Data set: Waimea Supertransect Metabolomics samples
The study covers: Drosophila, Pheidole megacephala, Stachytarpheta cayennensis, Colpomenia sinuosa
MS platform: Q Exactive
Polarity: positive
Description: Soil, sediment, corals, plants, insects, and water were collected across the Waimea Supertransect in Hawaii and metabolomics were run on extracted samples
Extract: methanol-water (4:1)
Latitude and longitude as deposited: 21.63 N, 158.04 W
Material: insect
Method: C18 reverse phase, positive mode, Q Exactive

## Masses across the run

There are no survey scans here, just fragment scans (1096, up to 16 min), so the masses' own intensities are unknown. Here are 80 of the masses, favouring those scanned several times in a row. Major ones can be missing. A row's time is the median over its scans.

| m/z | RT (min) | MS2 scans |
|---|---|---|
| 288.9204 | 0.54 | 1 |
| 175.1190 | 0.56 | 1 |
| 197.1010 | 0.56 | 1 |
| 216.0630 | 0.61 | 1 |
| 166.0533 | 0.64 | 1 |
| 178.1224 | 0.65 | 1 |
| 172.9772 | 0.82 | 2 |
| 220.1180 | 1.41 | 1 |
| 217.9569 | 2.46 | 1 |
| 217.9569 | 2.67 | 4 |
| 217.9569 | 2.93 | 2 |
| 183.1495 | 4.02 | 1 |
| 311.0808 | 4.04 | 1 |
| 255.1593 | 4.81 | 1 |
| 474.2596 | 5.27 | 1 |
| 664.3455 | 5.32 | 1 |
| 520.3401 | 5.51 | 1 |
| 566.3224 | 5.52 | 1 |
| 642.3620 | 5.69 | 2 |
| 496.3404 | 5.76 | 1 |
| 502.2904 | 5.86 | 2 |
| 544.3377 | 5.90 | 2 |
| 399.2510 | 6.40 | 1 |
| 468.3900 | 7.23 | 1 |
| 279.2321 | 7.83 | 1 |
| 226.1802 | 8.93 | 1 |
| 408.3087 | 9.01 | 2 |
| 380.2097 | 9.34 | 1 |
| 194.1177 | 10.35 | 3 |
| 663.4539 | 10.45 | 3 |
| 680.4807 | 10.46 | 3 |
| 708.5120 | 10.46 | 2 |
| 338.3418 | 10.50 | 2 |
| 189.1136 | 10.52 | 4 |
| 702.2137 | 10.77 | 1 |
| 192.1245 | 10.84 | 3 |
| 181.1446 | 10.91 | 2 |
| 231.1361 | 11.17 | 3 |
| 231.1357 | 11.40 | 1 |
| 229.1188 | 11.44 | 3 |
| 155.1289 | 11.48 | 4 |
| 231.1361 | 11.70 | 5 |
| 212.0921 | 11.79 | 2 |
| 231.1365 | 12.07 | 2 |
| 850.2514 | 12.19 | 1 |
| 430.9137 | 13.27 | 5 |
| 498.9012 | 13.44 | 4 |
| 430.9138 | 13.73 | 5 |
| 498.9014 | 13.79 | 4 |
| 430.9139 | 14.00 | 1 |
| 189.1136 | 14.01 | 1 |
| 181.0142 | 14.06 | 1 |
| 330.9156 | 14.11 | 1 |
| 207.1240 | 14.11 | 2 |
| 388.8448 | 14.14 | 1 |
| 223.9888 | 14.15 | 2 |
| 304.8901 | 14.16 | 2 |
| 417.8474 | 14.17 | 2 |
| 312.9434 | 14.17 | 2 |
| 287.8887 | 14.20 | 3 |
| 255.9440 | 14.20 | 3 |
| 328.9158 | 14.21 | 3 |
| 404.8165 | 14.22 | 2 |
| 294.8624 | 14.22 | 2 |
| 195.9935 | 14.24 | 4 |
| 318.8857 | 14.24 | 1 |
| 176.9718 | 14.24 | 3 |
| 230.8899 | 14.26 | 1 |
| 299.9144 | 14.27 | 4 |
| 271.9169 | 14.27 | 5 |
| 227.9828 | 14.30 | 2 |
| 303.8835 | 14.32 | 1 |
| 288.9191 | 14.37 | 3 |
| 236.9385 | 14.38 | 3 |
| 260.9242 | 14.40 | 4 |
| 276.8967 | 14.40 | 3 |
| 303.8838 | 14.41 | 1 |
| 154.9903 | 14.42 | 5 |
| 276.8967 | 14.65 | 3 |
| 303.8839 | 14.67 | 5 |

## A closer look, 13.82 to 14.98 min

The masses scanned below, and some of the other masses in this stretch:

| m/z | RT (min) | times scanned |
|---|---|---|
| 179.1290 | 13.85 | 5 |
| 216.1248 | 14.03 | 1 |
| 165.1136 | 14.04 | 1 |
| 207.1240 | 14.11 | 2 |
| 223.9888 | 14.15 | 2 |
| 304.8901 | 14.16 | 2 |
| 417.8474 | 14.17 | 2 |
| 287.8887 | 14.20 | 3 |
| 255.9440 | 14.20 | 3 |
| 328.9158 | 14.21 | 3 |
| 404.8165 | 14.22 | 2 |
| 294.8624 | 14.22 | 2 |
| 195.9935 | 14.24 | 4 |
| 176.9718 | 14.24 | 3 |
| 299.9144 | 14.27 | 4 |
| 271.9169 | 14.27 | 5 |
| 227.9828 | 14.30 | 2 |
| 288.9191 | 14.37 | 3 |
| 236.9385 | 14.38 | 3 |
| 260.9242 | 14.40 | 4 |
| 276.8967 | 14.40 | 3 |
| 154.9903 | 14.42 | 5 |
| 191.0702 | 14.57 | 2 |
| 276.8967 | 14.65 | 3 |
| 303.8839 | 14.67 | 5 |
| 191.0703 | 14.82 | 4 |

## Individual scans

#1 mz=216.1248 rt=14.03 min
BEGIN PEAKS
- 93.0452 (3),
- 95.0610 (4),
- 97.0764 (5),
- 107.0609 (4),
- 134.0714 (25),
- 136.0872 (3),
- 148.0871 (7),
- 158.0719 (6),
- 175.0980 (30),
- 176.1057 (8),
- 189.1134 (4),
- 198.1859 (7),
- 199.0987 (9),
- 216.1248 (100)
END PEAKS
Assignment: The ion is C11H14N5+.
Peaks:
- 216.1248 C11H14N5+ precursor
- 199.0987 C11H11N4+ loss of NH3
- 189.1134 C10H13N4+ loss of HCN
- 176.1057 C9H12N4+•
- 175.0980 C9H11N4+ loss of C2H3N
- 158.0719 C9H8N3+ loss of C2H6N2
- 148.0871 C8H10N3+ loss of C3H4N2
- 136.0872 C7H10N3+ loss of C4H4N2
- 134.0714 C7H8N3+ loss of C4H6N2
- 107.0609 C6H7N2+
- 97.0764 C5H9N2+
- 95.0610 C5H7N2+
- 93.0452 C5H5N2+

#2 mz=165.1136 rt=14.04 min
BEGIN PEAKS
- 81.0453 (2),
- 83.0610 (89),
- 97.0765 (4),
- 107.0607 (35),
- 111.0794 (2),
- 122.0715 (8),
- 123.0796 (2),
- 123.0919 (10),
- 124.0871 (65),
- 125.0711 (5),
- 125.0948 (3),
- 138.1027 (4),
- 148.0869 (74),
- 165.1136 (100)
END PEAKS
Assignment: The ion is C8H13N4+.
Peaks:
- 165.1136 C8H13N4+ precursor
- 148.0869 C8H10N3+ loss of NH3
- 124.0871 C6H10N3+ loss of C2H3N
- 123.0919 C7H11N2+ loss of CH2N2
- 122.0715 C6H8N3+ loss of C2H5N
- 107.0607 C6H7N2+ loss of C2H6N2
- 97.0765 C5H9N2+ loss of C3H4N2
- 83.0610 C4H7N2+ loss of C4H6N2

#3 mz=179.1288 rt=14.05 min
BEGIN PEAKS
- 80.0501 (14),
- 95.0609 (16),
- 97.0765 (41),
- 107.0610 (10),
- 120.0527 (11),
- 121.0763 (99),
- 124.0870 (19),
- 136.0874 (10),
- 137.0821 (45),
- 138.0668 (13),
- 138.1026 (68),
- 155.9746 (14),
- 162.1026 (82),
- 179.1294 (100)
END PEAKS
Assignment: The ion is C9H15N4+.
Peaks:
- 179.1294 C9H15N4+ precursor
- 162.1026 C9H12N3+ loss of NH3
- 138.1026 C7H12N3+ loss of C2H3N
- 137.0821 C6H9N4+ loss of C3H6
- 136.0874 C7H10N3+ loss of C2H5N
- 124.0870 C6H10N3+ loss of C3H5N
- 121.0763 C7H9N2+ loss of C2H6N2
- 107.0610 C6H7N2+ loss of C3H8N2
- 97.0765 C5H9N2+ loss of C4H6N2
- 95.0609 C5H7N2+ loss of C4H8N2
- 80.0501 C5H6N+ loss of C4H9N3

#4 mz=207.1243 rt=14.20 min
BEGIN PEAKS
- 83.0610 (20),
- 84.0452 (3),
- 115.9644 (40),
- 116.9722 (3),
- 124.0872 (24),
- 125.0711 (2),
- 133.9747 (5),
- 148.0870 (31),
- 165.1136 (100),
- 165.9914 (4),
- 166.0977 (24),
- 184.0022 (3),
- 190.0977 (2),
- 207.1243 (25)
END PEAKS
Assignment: The ion is C10H15N4O+.
Peaks:
- 207.1243 C10H15N4O+ precursor
- 166.0977 C8H12N3O+ loss of C2H3N
- 165.1136 C8H13N4+ loss of C2H2O
- 148.0870 C8H10N3+ loss of C2H5NO
- 124.0872 C6H10N3+ loss of C4H5NO
- 83.0610 C4H7N2+

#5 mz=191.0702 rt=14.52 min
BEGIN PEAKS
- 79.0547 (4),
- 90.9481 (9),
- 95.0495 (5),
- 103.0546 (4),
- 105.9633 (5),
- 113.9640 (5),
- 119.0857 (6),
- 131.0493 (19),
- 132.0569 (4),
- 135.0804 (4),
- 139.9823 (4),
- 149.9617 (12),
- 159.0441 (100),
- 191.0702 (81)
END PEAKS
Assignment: The ion is C11H11O3+.
Peaks:
- 191.0702 C11H11O3+ precursor
- 159.0441 C10H7O2+ loss of CH4O
- 131.0493 C9H7O+ loss of C2H4O2
- 119.0857 C9H11+ loss of C2O3
- 103.0546 C8H7+ loss of C3H4O3
- 95.0495 C6H7O+ loss of C5H4O2

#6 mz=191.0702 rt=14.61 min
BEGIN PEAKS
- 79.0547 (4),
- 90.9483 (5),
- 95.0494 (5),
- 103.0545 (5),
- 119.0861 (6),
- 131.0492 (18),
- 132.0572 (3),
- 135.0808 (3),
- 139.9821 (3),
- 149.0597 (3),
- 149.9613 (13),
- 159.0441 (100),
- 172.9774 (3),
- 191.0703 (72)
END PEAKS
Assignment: The ion is C11H11O3+.
Peaks:
- 191.0703 C11H11O3+ precursor
- 159.0441 C10H7O2+ loss of CH4O
- 131.0492 C9H7O+ loss of C2H4O2
- 119.0861 C9H11+ loss of C2O3
- 103.0545 C8H7+ loss of C3H4O3
- 95.0494 C6H7O+ loss of C5H4O2
- 79.0547 C6H7+

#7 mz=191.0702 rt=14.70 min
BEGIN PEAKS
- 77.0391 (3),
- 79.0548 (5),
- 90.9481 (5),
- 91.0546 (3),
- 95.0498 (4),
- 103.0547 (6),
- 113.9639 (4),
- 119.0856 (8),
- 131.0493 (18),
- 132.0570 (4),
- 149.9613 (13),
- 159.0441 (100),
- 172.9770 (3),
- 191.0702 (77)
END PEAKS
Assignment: The ion is C11H11O3+.
Peaks:
- 191.0702 C11H11O3+ precursor
- 159.0441 C10H7O2+ loss of CH4O
- 131.0493 C9H7O+ loss of C2H4O2
- 119.0856 C9H11+ loss of C2O3
- 103.0547 C8H7+ loss of C3H4O3
- 79.0548 C6H7+

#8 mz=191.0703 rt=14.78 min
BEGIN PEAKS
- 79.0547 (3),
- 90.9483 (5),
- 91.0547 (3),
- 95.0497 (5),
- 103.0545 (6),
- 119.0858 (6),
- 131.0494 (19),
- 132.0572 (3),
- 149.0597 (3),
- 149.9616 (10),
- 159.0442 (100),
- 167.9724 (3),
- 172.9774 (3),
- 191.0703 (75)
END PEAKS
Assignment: The ion is C11H11O3+.
Peaks:
- 191.0703 C11H11O3+ precursor
- 159.0442 C10H7O2+ loss of CH4O
- 131.0494 C9H7O+ loss of C2H4O2
- 119.0858 C9H11+ loss of C2O3
- 103.0545 C8H7+ loss of C3H4O3
- 95.0497 C6H7O+ loss of C5H4O2

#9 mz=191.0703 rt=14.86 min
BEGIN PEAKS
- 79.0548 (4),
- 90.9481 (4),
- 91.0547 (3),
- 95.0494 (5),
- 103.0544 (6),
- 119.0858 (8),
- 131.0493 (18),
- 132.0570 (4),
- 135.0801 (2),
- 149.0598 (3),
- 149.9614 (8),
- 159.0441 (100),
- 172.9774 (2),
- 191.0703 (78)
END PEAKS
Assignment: The ion is C11H11O3+.
Peaks:
- 191.0703 C11H11O3+ precursor
- 159.0441 C10H7O2+ loss of CH4O
- 131.0493 C9H7O+ loss of C2H4O2
- 119.0858 C9H11+ loss of C2O3
- 103.0544 C8H7+ loss of C3H4O3
- 95.0494 C6H7O+ loss of C5H4O2

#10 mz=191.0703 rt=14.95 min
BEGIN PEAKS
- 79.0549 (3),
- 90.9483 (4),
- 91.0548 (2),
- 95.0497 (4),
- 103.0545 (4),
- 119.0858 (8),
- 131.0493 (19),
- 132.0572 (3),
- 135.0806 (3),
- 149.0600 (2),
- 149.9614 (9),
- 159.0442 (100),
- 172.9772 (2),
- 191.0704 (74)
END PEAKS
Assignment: The ion is C11H11O3+.
Peaks:
- 191.0704 C11H11O3+ precursor
- 159.0442 C10H7O2+ loss of CH4O
- 131.0493 C9H7O+ loss of C2H4O2
- 119.0858 C9H11+ loss of C2O3
- 103.0545 C8H7+ loss of C3H4O3

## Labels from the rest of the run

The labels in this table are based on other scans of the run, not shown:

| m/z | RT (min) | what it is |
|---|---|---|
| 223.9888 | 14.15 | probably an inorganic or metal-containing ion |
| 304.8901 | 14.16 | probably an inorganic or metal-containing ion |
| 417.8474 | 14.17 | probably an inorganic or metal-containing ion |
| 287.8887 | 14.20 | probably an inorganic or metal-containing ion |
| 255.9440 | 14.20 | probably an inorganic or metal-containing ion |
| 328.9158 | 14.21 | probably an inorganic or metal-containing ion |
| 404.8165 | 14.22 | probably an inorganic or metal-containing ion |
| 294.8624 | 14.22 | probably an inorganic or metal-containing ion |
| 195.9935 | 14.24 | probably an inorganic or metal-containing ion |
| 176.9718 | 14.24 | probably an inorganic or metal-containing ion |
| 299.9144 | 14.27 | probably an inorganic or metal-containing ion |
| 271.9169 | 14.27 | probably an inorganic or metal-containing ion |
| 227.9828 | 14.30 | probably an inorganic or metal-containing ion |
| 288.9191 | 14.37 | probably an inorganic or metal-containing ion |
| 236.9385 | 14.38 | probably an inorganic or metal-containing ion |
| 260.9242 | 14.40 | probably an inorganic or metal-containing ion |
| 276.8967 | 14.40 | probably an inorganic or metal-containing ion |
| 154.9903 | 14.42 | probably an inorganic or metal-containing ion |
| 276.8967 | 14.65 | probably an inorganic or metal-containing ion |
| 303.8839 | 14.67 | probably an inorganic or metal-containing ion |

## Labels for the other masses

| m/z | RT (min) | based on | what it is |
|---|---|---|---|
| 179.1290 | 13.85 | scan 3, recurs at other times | C9H15N4+ (perhaps background, or a peak's tail) |
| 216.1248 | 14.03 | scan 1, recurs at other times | C11H14N5+ (perhaps background, or a peak's tail) |
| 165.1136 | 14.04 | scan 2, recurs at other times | C8H13N4+ (perhaps background, or a peak's tail) |
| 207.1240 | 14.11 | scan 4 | C10H15N4O+ |
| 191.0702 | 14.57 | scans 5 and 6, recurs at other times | C11H11O3+ (perhaps background, or a peak's tail) |
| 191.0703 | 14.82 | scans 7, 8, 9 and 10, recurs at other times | C11H11O3+ (perhaps background, or a peak's tail) |